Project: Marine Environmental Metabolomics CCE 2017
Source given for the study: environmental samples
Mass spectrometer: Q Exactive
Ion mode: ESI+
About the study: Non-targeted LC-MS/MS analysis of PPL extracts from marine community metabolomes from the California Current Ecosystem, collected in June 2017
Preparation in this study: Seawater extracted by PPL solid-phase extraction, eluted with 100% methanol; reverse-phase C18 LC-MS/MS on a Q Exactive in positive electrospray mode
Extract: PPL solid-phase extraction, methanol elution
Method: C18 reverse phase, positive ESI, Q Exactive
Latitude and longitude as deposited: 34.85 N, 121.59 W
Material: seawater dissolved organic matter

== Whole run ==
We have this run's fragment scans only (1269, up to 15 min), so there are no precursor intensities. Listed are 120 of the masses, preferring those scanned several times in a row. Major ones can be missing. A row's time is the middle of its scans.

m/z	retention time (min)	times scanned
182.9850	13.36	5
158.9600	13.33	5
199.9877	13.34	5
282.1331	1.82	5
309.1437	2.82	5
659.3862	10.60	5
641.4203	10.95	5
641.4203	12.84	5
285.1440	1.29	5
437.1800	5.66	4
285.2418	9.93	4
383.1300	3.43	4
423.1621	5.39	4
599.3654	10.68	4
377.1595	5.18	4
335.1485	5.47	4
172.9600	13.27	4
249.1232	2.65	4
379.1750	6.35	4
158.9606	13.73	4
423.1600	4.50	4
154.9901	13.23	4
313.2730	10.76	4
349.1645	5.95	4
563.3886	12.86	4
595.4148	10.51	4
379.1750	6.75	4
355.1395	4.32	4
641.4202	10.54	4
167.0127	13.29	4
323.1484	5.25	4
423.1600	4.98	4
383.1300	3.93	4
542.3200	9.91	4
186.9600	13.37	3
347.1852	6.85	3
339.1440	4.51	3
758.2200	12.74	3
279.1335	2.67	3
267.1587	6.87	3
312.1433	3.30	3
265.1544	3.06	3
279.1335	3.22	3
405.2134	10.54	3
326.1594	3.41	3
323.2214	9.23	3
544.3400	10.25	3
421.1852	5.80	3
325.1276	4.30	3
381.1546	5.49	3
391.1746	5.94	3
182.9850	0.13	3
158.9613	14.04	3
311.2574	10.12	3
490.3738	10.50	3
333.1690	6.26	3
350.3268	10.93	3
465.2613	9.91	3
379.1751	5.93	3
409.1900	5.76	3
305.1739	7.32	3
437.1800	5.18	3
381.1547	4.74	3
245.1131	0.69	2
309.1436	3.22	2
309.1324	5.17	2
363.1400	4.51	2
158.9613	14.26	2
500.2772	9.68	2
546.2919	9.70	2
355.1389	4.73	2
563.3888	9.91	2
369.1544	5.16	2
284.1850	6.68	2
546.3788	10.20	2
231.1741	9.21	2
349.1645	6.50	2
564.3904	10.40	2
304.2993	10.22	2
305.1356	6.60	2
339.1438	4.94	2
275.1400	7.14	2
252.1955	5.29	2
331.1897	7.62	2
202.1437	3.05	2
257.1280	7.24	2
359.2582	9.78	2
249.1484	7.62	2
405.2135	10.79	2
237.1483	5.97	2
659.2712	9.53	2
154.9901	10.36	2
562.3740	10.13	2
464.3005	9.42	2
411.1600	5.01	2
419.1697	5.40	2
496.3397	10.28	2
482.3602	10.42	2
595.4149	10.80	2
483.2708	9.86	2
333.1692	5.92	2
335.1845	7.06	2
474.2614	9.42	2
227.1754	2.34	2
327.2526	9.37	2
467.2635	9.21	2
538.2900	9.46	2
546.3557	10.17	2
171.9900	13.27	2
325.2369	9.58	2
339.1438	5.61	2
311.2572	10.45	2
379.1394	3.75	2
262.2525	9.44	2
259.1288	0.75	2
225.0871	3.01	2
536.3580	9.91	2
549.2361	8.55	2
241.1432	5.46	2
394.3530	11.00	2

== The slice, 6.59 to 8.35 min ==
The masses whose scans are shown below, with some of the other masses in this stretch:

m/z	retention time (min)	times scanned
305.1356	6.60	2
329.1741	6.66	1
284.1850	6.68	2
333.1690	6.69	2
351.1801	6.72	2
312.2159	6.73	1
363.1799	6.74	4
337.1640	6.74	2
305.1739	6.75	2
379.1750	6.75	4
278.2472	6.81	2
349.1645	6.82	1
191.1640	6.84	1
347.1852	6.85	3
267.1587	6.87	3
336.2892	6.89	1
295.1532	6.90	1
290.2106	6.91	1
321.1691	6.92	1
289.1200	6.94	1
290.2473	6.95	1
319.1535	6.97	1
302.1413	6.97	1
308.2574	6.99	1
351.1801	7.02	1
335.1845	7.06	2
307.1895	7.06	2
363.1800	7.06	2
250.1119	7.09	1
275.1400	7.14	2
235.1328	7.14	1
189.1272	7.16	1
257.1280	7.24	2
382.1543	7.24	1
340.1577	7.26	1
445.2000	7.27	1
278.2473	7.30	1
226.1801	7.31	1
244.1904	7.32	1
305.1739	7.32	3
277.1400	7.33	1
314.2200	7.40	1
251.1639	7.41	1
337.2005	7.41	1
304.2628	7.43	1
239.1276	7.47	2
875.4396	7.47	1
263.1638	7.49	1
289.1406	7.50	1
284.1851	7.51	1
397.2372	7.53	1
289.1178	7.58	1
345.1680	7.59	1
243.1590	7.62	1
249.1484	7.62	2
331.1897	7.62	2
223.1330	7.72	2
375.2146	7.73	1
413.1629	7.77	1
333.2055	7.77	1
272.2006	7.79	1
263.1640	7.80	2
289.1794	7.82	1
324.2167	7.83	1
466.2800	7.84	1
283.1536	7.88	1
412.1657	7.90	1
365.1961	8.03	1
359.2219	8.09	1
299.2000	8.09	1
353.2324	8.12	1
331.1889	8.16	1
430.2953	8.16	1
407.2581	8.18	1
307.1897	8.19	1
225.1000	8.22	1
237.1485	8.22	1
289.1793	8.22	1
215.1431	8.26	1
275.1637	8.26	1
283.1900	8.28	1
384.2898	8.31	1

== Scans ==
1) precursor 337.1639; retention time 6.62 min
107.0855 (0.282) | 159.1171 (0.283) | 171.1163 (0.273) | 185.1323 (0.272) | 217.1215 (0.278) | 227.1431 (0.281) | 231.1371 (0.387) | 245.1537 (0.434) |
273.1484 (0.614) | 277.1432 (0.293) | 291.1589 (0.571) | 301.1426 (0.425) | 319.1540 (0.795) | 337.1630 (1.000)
Likely formula C18H24O6 ([M+H]+, ion C18H25O6+).
Peak assignments:
  337.1630 = C18H25O6+ (precursor)
  319.1540 = C18H23O5+ (H2O lost)
  301.1426 = C18H21O4+ (2 H2O lost)
  291.1589 = C17H23O4+ (CH2O2 lost)
  277.1432 = C16H21O4+ (C2H4O2 lost)
  273.1484 = C17H21O3+ (CH2O2 + H2O lost)
  245.1537 = C16H21O2+ (C2H4O4 lost)
  227.1431 = C16H19O+ (C2H6O5 lost)
  217.1215 = C14H17O2+ (C4H8O4 lost)
  185.1323 = C14H17+ (C4H8O6 lost)
  171.1163 = C13H15+ (C5H10O6 lost)
  159.1171 = C12H15+ (C6H10O6 lost)
  107.0855 = C8H11+

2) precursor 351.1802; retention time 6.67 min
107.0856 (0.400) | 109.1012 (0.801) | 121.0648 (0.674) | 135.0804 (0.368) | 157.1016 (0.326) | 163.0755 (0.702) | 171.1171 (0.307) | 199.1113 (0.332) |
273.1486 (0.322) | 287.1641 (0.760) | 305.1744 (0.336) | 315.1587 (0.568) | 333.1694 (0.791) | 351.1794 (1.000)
Likely formula C19H26O6 ([M+H]+, ion C19H27O6+).
Peak assignments:
  351.1794 = C19H27O6+ (precursor)
  333.1694 = C19H25O5+ (H2O lost)
  315.1587 = C19H23O4+ (2 H2O lost)
  305.1744 = C18H25O4+ (CH2O2 lost)
  287.1641 = C18H23O3+ (CH2O2 + H2O lost)
  273.1486 = C17H21O3+ (C2H6O3 lost)
  199.1113 = C14H15O+ (C5H12O5 lost)
  171.1171 = C13H15+ (C6H12O6 lost)
  163.0755 = C10H11O2+ (C9H16O4 lost)
  157.1016 = C12H13+ (C7H14O6 lost)
  135.0804 = C9H11O+
  121.0648 = C8H9O+
  109.1012 = C8H13+
  107.0856 = C8H11+

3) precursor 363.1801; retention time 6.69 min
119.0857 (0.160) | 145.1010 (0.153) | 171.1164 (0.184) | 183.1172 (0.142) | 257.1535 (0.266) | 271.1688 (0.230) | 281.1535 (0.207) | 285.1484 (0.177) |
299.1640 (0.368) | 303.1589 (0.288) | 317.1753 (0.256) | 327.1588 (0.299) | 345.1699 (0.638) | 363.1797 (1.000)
Likely formula C20H26O6 ([M+H]+, ion C20H27O6+).
Peak assignments:
  363.1797 = C20H27O6+ (precursor)
  345.1699 = C20H25O5+ (H2O lost)
  327.1588 = C20H23O4+ (2 H2O lost)
  317.1753 = C19H25O4+ (CH2O2 lost)
  303.1589 = C18H23O4+ (C2H4O2 lost)
  299.1640 = C19H23O3+ (CH2O2 + H2O lost)
  285.1484 = C18H21O3+ (C2H6O3 lost)
  281.1535 = C19H21O2+
  271.1688 = C18H23O2+ (C2H4O4 lost)
  257.1535 = C17H21O2+ (C3H6O4 lost)
  183.1172 = C14H15+ (C6H12O6 lost)
  171.1164 = C13H15+ (C7H12O6 lost)
  119.0857 = C9H11+

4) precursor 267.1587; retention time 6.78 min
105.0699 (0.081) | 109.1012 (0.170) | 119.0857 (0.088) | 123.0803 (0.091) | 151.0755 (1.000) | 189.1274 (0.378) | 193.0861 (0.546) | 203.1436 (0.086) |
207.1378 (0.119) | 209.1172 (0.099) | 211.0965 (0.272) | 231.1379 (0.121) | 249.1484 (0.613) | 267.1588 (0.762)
Composition C15H23O4+; not identified further.
Peak assignments:
  267.1588 = C15H23O4+ (precursor)
  249.1484 = C15H21O3+ (H2O lost)
  231.1379 = C15H19O2+ (2 H2O lost)
  211.0965 = C11H15O4+ (C4H8 lost)
  209.1172 = C12H17O3+ (C3H6O lost)
  207.1378 = C13H19O2+ (C2H4O2 lost)
  203.1436 = C14H19O+ (CH2O2 + H2O lost)
  193.0861 = C11H13O3+ (C4H10O lost)
  189.1274 = C13H17O+ (C2H6O3 lost)
  151.0755 = C9H11O2+ (C6H12O2 lost)
  123.0803 = C8H11O+ (C7H12O3 lost)
  119.0857 = C9H11+ (C6H12O4 lost)
  109.1012 = C8H13+ (C7H10O4 lost)
  105.0699 = C8H9+ (C7H14O4 lost)

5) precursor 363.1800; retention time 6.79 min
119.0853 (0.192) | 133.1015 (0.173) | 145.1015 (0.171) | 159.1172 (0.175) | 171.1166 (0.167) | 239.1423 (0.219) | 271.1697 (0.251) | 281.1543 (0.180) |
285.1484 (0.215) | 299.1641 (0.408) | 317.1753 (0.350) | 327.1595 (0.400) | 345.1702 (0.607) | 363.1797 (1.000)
Likely formula C20H26O6 ([M+H]+, ion C20H27O6+).
Peak assignments:
  363.1797 = C20H27O6+ (precursor)
  345.1702 = C20H25O5+ (H2O lost)
  327.1595 = C20H23O4+ (2 H2O lost)
  317.1753 = C19H25O4+ (CH2O2 lost)
  299.1641 = C19H23O3+ (CH2O2 + H2O lost)
  285.1484 = C18H21O3+ (C2H6O3 lost)
  281.1543 = C19H21O2+
  271.1697 = C18H23O2+ (C2H4O4 lost)
  239.1423 = C17H19O+ (C3H8O5 lost)
  171.1166 = C13H15+ (C7H12O6 lost)
  159.1172 = C12H15+
  119.0853 = C9H11+

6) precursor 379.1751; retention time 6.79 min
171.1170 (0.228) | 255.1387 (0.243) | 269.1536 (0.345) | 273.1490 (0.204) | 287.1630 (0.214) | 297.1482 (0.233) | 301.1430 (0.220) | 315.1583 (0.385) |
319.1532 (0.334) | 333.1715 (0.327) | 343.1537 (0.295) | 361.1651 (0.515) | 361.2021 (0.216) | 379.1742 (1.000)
Likely formula C20H26O7 ([M+H]+, ion C20H27O7+).
Peak assignments:
  379.1742 = C20H27O7+ (precursor)
  361.1651 = C20H25O6+ (H2O lost)
  343.1537 = C20H23O5+ (2 H2O lost)
  319.1532 = C18H23O5+ (C2H4O2 lost)
  315.1583 = C19H23O4+ (CH2O2 + H2O lost)
  301.1430 = C18H21O4+ (C2H6O3 lost)
  297.1482 = C19H21O3+
  273.1490 = C17H21O3+ (C3H6O4 lost)
  269.1536 = C18H21O2+ (C2H6O5 lost)
  255.1387 = C17H19O2+ (C3H8O5 lost)
  171.1170 = C13H15+

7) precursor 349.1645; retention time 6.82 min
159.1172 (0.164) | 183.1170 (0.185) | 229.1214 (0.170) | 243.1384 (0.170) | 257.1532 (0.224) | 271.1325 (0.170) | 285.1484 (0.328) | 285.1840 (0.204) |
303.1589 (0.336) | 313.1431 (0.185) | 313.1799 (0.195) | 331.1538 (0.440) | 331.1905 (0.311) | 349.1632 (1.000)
Likely formula C19H24O6 ([M+H]+, ion C19H25O6+).
Peak assignments:
  349.1632 = C19H25O6+ (precursor)
  331.1538 = C19H23O5+ (H2O lost)
  313.1431 = C19H21O4+ (2 H2O lost)
  303.1589 = C18H23O4+ (CH2O2 lost)
  285.1484 = C18H21O3+ (CH2O2 + H2O lost)
  271.1325 = C17H19O3+ (C2H6O3 lost)
  257.1532 = C17H21O2+ (C2H4O4 lost)
  243.1384 = C16H19O2+ (C3H6O4 lost)
  183.1170 = C14H15+ (C5H10O6 lost)
  159.1172 = C12H15+ (C7H10O6 lost)

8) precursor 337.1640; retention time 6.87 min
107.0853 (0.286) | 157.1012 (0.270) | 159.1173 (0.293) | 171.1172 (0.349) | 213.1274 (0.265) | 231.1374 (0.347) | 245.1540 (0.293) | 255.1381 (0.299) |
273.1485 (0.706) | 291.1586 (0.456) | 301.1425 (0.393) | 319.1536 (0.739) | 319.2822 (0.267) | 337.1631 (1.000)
Likely formula C18H24O6 ([M+H]+, ion C18H25O6+).
Peak assignments:
  337.1631 = C18H25O6+ (precursor)
  319.1536 = C18H23O5+ (H2O lost)
  291.1586 = C17H23O4+ (CH2O2 lost)
  273.1485 = C17H21O3+ (CH2O2 + H2O lost)
  255.1381 = C17H19O2+
  245.1540 = C16H21O2+ (C2H4O4 lost)
  231.1374 = C15H19O2+ (C3H6O4 lost)
  213.1274 = C15H17O+ (C3H8O5 lost)
  171.1172 = C13H15+ (C5H10O6 lost)
  159.1173 = C12H15+ (C6H10O6 lost)
  157.1012 = C12H13+ (C6H12O6 lost)
  107.0853 = C8H11+

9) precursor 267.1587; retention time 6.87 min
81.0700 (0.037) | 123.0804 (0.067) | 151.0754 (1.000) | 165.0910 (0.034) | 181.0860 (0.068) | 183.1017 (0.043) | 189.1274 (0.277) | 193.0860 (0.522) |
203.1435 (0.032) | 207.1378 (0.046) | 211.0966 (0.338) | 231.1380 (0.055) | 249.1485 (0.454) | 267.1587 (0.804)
Composition C15H23O4+; not identified further.
Peak assignments:
  267.1587 = C15H23O4+ (precursor)
  249.1485 = C15H21O3+ (H2O lost)
  231.1380 = C15H19O2+ (2 H2O lost)
  211.0966 = C11H15O4+ (C4H8 lost)
  207.1378 = C13H19O2+ (C2H4O2 lost)
  193.0860 = C11H13O3+ (C4H10O lost)
  189.1274 = C13H17O+ (C2H6O3 lost)
  183.1017 = C10H15O3+ (C5H8O lost)
  181.0860 = C10H13O3+ (C5H10O lost)
  151.0754 = C9H11O2+ (C6H12O2 lost)
  123.0804 = C8H11O+ (C7H12O3 lost)

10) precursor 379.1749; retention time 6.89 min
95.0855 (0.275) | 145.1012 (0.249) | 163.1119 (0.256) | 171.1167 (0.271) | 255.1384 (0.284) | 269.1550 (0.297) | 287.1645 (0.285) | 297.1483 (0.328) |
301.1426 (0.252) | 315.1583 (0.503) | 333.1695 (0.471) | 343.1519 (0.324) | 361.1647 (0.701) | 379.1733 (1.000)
Likely formula C20H26O7 ([M+H]+, ion C20H27O7+).
Peak assignments:
  379.1733 = C20H27O7+ (precursor)
  361.1647 = C20H25O6+ (H2O lost)
  333.1695 = C19H25O5+ (CH2O2 lost)
  315.1583 = C19H23O4+ (CH2O2 + H2O lost)
  301.1426 = C18H21O4+ (C2H6O3 lost)
  297.1483 = C19H21O3+
  287.1645 = C18H23O3+ (C2H4O4 lost)
  255.1384 = C17H19O2+ (C3H8O5 lost)
  171.1167 = C13H15+
  163.1119 = C11H15O+
  95.0855 = C7H11+

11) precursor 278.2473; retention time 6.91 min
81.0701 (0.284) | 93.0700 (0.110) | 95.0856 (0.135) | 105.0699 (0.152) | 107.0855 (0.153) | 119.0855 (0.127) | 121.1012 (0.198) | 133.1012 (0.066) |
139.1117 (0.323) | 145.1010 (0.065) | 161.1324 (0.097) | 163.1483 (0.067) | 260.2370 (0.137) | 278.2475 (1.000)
Composition C18H32NO+; not identified further.
Peak assignments:
  278.2475 = C18H32NO+ (precursor)
  260.2370 = C18H30N+ (H2O lost)
  163.1483 = C12H19+ (C6H13NO lost)
  161.1324 = C12H17+ (C6H15NO lost)
  139.1117 = C9H15O+ (C9H17N lost)
  121.1012 = C9H13+ (C9H19NO lost)
  119.0855 = C9H11+ (C9H21NO lost)
  107.0855 = C8H11+ (C10H21NO lost)
  105.0699 = C8H9+ (C10H23NO lost)
  95.0856 = C7H11+ (C11H21NO lost)
  93.0700 = C7H9+ (C11H23NO lost)
  81.0701 = C6H9+ (C12H23NO lost)

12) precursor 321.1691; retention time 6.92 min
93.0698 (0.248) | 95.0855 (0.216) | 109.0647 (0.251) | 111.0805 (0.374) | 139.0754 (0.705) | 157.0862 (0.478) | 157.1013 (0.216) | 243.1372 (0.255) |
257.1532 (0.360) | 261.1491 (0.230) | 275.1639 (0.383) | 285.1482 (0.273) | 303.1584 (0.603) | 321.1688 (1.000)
Composition C18H25O5+; not identified further.
Peak assignments:
  321.1688 = C18H25O5+ (precursor)
  303.1584 = C18H23O4+ (H2O lost)
  285.1482 = C18H21O3+ (2 H2O lost)
  275.1639 = C17H23O3+ (CH2O2 lost)
  261.1491 = C16H21O3+ (C2H4O2 lost)
  257.1532 = C17H21O2+ (CH2O2 + H2O lost)
  243.1372 = C16H19O2+ (C2H6O3 lost)
  157.1013 = C12H13+ (C6H12O5 lost)
  157.0862 = C8H13O3+ (C10H12O2 lost)
  139.0754 = C8H11O2+ (C10H14O3 lost)
  111.0805 = C7H11O+
  109.0647 = C7H9O+
  95.0855 = C7H11+
  93.0698 = C7H9+

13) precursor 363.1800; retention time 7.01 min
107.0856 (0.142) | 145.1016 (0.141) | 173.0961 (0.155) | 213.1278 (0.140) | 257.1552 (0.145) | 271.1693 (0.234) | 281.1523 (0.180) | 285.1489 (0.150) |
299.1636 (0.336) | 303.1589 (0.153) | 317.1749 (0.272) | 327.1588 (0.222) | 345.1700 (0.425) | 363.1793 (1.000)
Likely formula C20H26O6 ([M+H]+, ion C20H27O6+).
Peak assignments:
  363.1793 = C20H27O6+ (precursor)
  345.1700 = C20H25O5+ (H2O lost)
  327.1588 = C20H23O4+ (2 H2O lost)
  317.1749 = C19H25O4+ (CH2O2 lost)
  303.1589 = C18H23O4+ (C2H4O2 lost)
  299.1636 = C19H23O3+ (CH2O2 + H2O lost)
  285.1489 = C18H21O3+ (C2H6O3 lost)
  271.1693 = C18H23O2+ (C2H4O4 lost)
  213.1278 = C15H17O+ (C5H10O5 lost)
  173.0961 = C12H13O+ (C8H14O5 lost)
  107.0856 = C8H11+

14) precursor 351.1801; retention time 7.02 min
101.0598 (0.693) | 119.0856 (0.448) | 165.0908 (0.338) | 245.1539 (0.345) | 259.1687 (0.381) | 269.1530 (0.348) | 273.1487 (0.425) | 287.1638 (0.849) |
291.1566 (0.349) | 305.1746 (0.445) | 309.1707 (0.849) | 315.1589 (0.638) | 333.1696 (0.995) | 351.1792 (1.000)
Composition C19H27O6+; not identified further.
Chance of each structure for C19H26O6 [M+H]+:
  eurycomalide A, CC1CC(O)C(O)C2(C)C1=CC(=O)C1(C)C3C(=O)OC(C3C)C(O)C21, p=0.10
  none of these, p=0.90
Peak assignments:
  351.1792 = C19H27O6+ (precursor)
  333.1696 = C19H25O5+ (H2O lost)
  315.1589 = C19H23O4+ (2 H2O lost)
  309.1707 = C17H25O5+ (C2H2O lost)
  305.1746 = C18H25O4+ (CH2O2 lost)
  287.1638 = C18H23O3+ (CH2O2 + H2O lost)
  273.1487 = C17H21O3+ (C2H6O3 lost)
  269.1530 = C18H21O2+
  259.1687 = C17H23O2+ (C2H4O4 lost)
  245.1539 = C16H21O2+ (C3H6O4 lost)
  165.0908 = C10H13O2+ (C9H14O4 lost)
  119.0856 = C9H11+
  101.0598 = C5H9O2+

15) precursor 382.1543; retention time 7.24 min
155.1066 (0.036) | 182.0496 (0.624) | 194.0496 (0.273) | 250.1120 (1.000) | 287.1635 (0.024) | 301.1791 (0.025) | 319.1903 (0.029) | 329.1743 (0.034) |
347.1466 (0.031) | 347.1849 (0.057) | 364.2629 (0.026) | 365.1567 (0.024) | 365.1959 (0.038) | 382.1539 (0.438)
Likely CSc1nc(NCC=C(C)C)c2ncn(C3OC(CO)C(O)C3O)c2n1 (C16H23N5O4S, [M+H]+).
Chance of each structure for C16H23N5O4S [M+H]+:
  CSc1nc(NCC=C(C)C)c2ncn(C3OC(CO)C(O)C3O)c2n1, p=0.76
  none of these, p=0.24
Peak assignments:
  382.1539 = C16H24N5O4S+ (precursor)
  250.1120 = C11H16N5S+ (C5H8O4 lost)
  194.0496 = C7H8N5S+ (C9H16O4 lost)
  182.0496 = C6H8N5S+

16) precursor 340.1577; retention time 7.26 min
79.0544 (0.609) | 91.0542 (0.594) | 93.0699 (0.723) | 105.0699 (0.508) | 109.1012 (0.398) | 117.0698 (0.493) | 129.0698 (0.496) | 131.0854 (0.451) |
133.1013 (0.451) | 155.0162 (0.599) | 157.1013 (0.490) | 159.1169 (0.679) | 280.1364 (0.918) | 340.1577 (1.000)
Mass differences fit C2H4O2 to 280.1364. Ranked ion formulas (unconfirmed): C17H26NO4S+, score 0.89. The first would be C17H25NO4S as [M+H]+. Under C17H26NO4S+: fragment formulas: 280.1364 C15H22NO2S+, 159.1169 C12H15+, 157.1013 C12H13+, 155.0162 C7H7O2S+, 131.0854 C10H11+, 129.0698 C10H9+, 117.0698 C9H9+, 109.1012 C8H13+, 105.0699 C8H9+, 93.0699 C7H9+, 91.0542 C7H7+, 79.0544 C6H7+.

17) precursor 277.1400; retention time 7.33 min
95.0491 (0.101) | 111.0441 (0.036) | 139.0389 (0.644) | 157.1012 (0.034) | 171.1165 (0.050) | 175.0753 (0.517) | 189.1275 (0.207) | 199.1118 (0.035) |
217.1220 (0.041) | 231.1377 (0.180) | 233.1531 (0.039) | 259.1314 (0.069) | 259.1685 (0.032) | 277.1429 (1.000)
Low-mass fragments fit 139.0389 C7H7O3+, 111.0441 C6H7O2+, 95.0491 C6H7O+.

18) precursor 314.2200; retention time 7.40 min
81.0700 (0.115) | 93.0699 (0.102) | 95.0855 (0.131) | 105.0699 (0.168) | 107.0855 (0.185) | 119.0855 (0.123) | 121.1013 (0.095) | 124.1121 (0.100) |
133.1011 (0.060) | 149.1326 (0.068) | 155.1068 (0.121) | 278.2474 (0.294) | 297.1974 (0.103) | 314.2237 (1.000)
Low-mass fragments fit 149.1326 C11H17+, 124.1121 C8H14N+, 121.1013 C9H13+, 119.0855 C9H11+, 107.0855 C8H11+, 105.0699 C8H9+, 95.0855 C7H11+, 93.0699 C7H9+, 81.0700 C6H9+.

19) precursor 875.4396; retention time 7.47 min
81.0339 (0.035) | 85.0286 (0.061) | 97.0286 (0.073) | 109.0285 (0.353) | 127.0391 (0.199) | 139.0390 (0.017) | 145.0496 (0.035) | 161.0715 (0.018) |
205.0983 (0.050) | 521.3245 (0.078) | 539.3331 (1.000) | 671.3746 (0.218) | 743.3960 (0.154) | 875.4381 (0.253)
Mass differences fit C5H8O4 to 743.3960. Low-mass fragments fit 127.0391 C6H7O3+, 109.0285 C6H5O2+, 97.0286 C5H5O2+, 85.0286 C4H5O2+.

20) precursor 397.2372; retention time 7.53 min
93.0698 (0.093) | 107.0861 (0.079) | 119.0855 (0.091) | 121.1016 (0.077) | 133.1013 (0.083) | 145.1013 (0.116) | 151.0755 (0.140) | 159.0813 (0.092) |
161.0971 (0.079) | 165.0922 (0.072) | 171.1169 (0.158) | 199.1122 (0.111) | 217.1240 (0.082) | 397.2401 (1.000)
Low-mass fragments fit 171.1169 C13H15+, 121.1016 C9H13+, 119.0855 C9H11+, 107.0861 C8H11+, 93.0698 C7H9+. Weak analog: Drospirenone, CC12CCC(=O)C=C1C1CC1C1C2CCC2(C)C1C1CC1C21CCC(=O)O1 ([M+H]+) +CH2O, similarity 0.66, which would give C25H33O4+.

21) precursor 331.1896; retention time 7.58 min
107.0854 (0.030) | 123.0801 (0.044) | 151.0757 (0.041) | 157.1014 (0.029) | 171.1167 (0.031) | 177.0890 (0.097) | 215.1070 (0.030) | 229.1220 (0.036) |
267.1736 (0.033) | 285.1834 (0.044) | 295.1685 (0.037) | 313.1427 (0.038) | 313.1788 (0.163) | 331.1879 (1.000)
Mass differences fit H2O to 313.1788, 2 H2O to 295.1685, CH2O2 to 285.1834, CH2O2 + H2O to 267.1736. Low-mass fragments fit 171.1167 C13H15+, 157.1014 C12H13+, 151.0757 C9H11O2+, 123.0801 C8H11O+, 107.0854 C8H11+.

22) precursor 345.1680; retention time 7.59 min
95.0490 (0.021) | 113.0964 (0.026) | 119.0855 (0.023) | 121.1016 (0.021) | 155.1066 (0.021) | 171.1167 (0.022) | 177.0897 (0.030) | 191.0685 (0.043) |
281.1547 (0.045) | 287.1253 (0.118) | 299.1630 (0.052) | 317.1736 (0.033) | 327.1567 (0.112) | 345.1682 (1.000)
Ion formula probably C20H25O5+.

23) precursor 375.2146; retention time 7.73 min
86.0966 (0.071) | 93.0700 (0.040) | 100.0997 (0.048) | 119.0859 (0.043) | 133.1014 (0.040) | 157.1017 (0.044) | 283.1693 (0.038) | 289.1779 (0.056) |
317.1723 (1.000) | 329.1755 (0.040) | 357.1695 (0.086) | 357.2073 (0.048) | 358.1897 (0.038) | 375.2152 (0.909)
Ion formula probably C20H32NaO5+. This scan alone may not settle the call.
Peak assignments:
  375.2152 = C20H32NaO5+ (precursor)
  317.1723 = C17H26NaO4+ (C3H6O lost)
  289.1779 = C16H26NaO3+ (C4H6O2 lost)
  157.1017 = C12H13+
  119.0859 = C9H11+

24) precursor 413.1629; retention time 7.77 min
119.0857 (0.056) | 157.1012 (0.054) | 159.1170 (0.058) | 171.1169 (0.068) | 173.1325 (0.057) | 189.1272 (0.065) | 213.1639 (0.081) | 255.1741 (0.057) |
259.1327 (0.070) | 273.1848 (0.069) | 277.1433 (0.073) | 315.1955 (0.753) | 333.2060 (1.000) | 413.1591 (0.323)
Likely formula C20H28O7S ([M+H]+, ion C20H29O7S+). Another ion of the same compound would help confirm this.
Peak assignments:
  413.1591 = C20H29O7S+ (precursor)
  333.2060 = C20H29O4+ (SO3 lost)
  315.1955 = C20H27O3+ (H2O4S lost)
  277.1433 = C16H21O4+ (C4H8O3S lost)
  273.1848 = C18H25O2+ (C2H4O5S lost)
  259.1327 = C16H19O3+ (C4H10O4S lost)
  255.1741 = C18H23O+ (C2H6O6S lost)
  213.1639 = C16H21+ (C4H8O7S lost)
  189.1272 = C13H17O+
  173.1325 = C13H17+
  171.1169 = C13H15+
  159.1170 = C12H15+
  157.1012 = C12H13+
  119.0857 = C9H11+

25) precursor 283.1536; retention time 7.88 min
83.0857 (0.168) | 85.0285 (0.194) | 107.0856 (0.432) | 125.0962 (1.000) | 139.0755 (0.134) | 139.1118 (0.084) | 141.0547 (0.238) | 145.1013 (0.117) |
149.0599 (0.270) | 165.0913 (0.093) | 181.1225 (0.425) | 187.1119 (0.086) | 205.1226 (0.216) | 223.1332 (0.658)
Likely formula C15H22O5 ([M+H]+, ion C15H23O5+).
Peak assignments:
  223.1332 = C13H19O3+ (C2H4O2 lost)
  205.1226 = C13H17O2+ (C2H6O3 lost)
  187.1119 = C13H15O+
  181.1225 = C11H17O2+ (C4H6O3 lost)
  165.0913 = C10H13O2+ (C5H10O3 lost)
  149.0599 = C9H9O2+ (C6H14O3 lost)
  141.0547 = C7H9O3+ (C8H14O2 lost)
  139.1118 = C9H15O+ (C6H8O4 lost)
  139.0755 = C8H11O2+ (C7H12O3 lost)
  125.0962 = C8H13O+ (C7H10O4 lost)
  107.0856 = C8H11+ (C7H12O5 lost)
  85.0285 = C4H5O2+ (C11H18O3 lost)
  83.0857 = C6H11+

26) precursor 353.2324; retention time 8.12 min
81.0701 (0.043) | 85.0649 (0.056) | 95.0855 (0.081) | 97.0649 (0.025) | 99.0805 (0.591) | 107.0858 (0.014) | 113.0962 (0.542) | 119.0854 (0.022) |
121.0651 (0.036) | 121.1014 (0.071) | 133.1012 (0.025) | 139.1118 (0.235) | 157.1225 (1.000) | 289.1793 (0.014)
Composition C20H33O5+; not identified further.
Peak assignments:
  157.1225 = C9H17O2+ (C11H16O3 lost)
  139.1118 = C9H15O+
  121.1014 = C9H13+
  113.0962 = C7H13O+
  99.0805 = C6H11O+
  95.0855 = C7H11+
  85.0649 = C5H9O+
  81.0701 = C6H9+

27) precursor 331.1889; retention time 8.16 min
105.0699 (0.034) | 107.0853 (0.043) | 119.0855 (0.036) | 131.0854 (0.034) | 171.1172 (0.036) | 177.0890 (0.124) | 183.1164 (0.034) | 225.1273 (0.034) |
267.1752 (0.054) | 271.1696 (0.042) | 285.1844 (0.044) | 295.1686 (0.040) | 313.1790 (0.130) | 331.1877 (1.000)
Mass differences fit H2O to 313.1790, 2 H2O to 295.1686, CH2O2 to 285.1844. Low-mass fragments fit 171.1172 C13H15+, 131.0854 C10H11+, 119.0855 C9H11+, 107.0853 C8H11+, 105.0699 C8H9+.

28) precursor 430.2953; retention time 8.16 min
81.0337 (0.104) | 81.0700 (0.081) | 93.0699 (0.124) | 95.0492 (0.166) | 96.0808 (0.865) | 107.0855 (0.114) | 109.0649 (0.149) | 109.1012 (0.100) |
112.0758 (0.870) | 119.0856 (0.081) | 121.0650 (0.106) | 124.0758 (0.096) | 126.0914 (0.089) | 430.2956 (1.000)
Composition C26H40NO4+; not identified further.
Peak assignments:
  430.2956 = C26H40NO4+ (precursor)
  126.0914 = C7H12NO+
  124.0758 = C7H10NO+
  121.0650 = C8H9O+
  119.0856 = C9H11+
  112.0758 = C6H10NO+
  109.1012 = C8H13+
  109.0649 = C7H9O+
  107.0855 = C8H11+
  96.0808 = C6H10N+
  95.0492 = C6H7O+
  93.0699 = C7H9+
  81.0700 = C6H9+
  81.0337 = C5H5O+

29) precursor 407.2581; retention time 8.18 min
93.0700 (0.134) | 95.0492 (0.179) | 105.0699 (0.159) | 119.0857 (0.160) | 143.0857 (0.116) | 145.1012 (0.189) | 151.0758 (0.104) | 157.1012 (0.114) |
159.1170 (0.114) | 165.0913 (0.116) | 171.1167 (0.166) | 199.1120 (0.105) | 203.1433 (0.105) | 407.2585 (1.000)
Ion formula probably C27H35O3+.
Peak assignments:
  407.2585 = C27H35O3+ (precursor)
  203.1433 = C14H19O+
  199.1120 = C14H15O+
  171.1167 = C13H15+
  165.0913 = C10H13O2+
  159.1170 = C12H15+
  157.1012 = C12H13+
  151.0758 = C9H11O2+
  143.0857 = C11H11+
  119.0857 = C9H11+
  105.0699 = C8H9+
  95.0492 = C6H7O+
  93.0700 = C7H9+

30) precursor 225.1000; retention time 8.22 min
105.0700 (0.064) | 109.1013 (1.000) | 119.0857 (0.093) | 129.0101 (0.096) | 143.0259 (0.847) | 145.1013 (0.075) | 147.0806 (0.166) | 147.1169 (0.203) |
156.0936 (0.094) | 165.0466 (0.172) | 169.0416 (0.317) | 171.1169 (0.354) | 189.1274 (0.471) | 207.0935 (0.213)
Low-mass fragments fit 119.0857 C9H11+, 109.1013 C8H13+, 105.0700 C8H9+.

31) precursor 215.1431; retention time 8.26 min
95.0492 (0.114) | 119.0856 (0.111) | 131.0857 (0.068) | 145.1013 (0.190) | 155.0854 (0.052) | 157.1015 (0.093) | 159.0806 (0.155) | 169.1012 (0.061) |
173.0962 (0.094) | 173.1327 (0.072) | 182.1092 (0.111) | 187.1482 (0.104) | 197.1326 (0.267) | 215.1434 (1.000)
Composition C15H19O+; not identified further.
Peak assignments:
  215.1434 = C15H19O+ (precursor)
  197.1326 = C15H17+ (H2O lost)
  187.1482 = C14H19+ (CO lost)
  182.1092 = C14H14+•
  173.1327 = C13H17+ (C2H2O lost)
  173.0962 = C12H13O+ (C3H6 lost)
  169.1012 = C13H13+ (C2H6O lost)
  159.0806 = C11H11O+ (C4H8 lost)
  157.1015 = C12H13+ (C3H6O lost)
  155.0854 = C12H11+ (C3H8O lost)
  131.0857 = C10H11+ (C5H8O lost)
  119.0856 = C9H11+ (C6H8O lost)
  95.0492 = C6H7O+ (C9H12 lost)

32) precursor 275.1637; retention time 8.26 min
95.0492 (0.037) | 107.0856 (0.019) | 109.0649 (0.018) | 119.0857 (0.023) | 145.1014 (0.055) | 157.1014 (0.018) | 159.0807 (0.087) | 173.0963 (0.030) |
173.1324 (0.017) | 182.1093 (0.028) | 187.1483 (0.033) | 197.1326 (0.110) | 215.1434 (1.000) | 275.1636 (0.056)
Composition C17H23O3+; not identified further.
Peak assignments:
  275.1636 = C17H23O3+ (precursor)
  215.1434 = C15H19O+ (C2H4O2 lost)
  197.1326 = C15H17+ (C2H6O3 lost)
  159.0807 = C11H11O+ (C6H12O2 lost)

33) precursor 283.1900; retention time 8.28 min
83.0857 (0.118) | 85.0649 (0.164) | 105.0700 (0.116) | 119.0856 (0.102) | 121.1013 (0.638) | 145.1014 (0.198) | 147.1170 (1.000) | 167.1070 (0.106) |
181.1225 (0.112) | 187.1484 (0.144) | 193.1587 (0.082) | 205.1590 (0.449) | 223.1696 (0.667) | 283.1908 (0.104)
Likely formula C16H26O4 ([M+H]+, ion C16H27O4+).
Peak assignments:
  283.1908 = C16H27O4+ (precursor)
  223.1696 = C14H23O2+ (C2H4O2 lost)
  205.1590 = C14H21O+ (C2H6O3 lost)
  193.1587 = C13H21O+ (C3H6O3 lost)
  187.1484 = C14H19+
  181.1225 = C11H17O2+ (C5H10O2 lost)
  167.1070 = C10H15O2+ (C6H12O2 lost)
  147.1170 = C11H15+ (C5H12O4 lost)
  121.1013 = C9H13+ (C7H14O4 lost)
  119.0856 = C9H11+ (C7H16O4 lost)
  105.0700 = C8H9+ (C8H18O4 lost)
  85.0649 = C5H9O+ (C11H18O3 lost)
  83.0857 = C6H11+

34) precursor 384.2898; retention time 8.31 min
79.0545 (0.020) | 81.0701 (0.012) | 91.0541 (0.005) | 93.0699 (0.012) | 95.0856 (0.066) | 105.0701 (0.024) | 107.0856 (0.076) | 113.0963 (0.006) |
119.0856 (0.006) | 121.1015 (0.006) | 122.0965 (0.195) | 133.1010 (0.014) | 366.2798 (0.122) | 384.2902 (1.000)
Composition C25H38NO2+; not identified further.
Peak assignments:
  384.2902 = C25H38NO2+ (precursor)
  366.2798 = C25H36NO+ (H2O lost)
  122.0965 = C8H12N+
  107.0856 = C8H11+
  105.0701 = C8H9+
  95.0856 = C7H11+
  93.0699 = C7H9+
  81.0701 = C6H9+
  79.0545 = C6H7+

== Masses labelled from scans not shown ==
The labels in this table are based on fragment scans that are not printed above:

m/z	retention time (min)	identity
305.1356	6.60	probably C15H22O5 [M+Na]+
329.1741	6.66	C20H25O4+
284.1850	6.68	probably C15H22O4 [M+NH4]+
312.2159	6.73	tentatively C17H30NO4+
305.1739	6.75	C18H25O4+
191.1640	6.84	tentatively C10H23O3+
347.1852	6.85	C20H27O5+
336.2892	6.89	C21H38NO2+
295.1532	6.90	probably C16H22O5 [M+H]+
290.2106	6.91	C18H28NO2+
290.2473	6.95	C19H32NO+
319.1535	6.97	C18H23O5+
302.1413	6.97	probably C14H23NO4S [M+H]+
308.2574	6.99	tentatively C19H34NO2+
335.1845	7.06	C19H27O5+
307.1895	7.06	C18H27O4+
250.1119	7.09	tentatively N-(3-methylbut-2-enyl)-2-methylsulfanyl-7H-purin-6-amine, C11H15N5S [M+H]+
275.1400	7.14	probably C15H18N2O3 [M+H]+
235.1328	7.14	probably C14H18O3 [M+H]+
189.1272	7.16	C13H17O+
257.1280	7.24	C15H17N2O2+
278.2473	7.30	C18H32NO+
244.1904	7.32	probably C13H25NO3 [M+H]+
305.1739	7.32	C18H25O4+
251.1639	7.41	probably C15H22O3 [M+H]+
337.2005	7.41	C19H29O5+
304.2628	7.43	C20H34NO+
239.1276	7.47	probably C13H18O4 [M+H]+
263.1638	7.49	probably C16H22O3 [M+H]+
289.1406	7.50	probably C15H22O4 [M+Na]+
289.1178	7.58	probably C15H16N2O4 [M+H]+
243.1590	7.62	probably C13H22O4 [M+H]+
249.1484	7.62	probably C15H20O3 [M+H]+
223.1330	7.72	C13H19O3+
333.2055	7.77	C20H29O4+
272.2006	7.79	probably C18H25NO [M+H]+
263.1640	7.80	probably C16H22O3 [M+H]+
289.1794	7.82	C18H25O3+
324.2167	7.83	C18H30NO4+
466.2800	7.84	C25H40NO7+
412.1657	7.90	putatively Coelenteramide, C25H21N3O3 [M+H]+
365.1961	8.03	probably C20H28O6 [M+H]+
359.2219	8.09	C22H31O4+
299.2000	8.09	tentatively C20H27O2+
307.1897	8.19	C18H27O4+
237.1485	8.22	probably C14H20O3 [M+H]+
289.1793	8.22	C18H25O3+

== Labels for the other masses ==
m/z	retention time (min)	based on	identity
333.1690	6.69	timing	probably [M+H-H2O]+ of the molecule that gives 351.1801 (C19H26O6)
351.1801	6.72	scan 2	probably C19H26O6 [M+H]+
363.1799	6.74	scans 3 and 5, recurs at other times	probably C20H26O6 [M+H]+ (perhaps background, or a peak's tail)
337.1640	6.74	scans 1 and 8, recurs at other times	probably C18H24O6 [M+H]+ (perhaps background, or a peak's tail)
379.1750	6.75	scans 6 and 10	probably C20H26O7 [M+H]+
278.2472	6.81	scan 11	C18H32NO+
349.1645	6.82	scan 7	probably C19H24O6 [M+H]+
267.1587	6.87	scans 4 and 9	C15H23O4+
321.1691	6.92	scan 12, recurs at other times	C18H25O5+ (perhaps background, or a peak's tail)
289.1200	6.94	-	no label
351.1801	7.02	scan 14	C19H27O6+
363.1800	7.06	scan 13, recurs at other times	probably C20H26O6 [M+H]+ (perhaps background, or a peak's tail)
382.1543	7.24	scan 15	likely CSc1nc(NCC=C(C)C)c2ncn(C3OC(CO)C(O)C3O)c2n1, C16H23N5O4S [M+H]+
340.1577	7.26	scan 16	no label
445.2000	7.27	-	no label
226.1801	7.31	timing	probably [M+H-H2O]+ of the molecule that gives 244.1904 (C13H25NO3)
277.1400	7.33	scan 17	no label
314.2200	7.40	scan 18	no label
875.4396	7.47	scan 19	no label
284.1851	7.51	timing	probably [M+NH4]+ of the molecule that gives 289.1406 (C15H22O4)
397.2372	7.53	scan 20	no label
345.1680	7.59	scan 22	tentatively C20H25O5+
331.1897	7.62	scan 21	no label
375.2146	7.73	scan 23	tentatively C20H32NaO5+
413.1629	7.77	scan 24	probably C20H28O7S [M+H]+
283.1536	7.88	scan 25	probably C15H22O5 [M+H]+
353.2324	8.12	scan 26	C20H33O5+
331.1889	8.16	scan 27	no label
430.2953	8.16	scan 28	C26H40NO4+
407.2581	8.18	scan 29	tentatively C27H35O3+
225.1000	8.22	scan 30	no label
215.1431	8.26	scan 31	C15H19O+
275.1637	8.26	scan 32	C17H23O3+
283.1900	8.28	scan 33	probably C16H26O4 [M+H]+
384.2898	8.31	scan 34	C25H38NO2+

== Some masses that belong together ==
- At 6.72 min, 2 masses probably come from one molecule, C19H26O6: 351.1801 [M+H]+ and 333.1690 [M+H-H2O]+.
- At 7.32 min, 2 masses probably come from one molecule, C13H25NO3: 244.1904 [M+H]+ and 226.1801 [M+H-H2O]+.
- At 7.50 min, 2 masses probably come from one molecule, C15H22O4: 289.1406 [M+Na]+ and 284.1851 [M+NH4]+.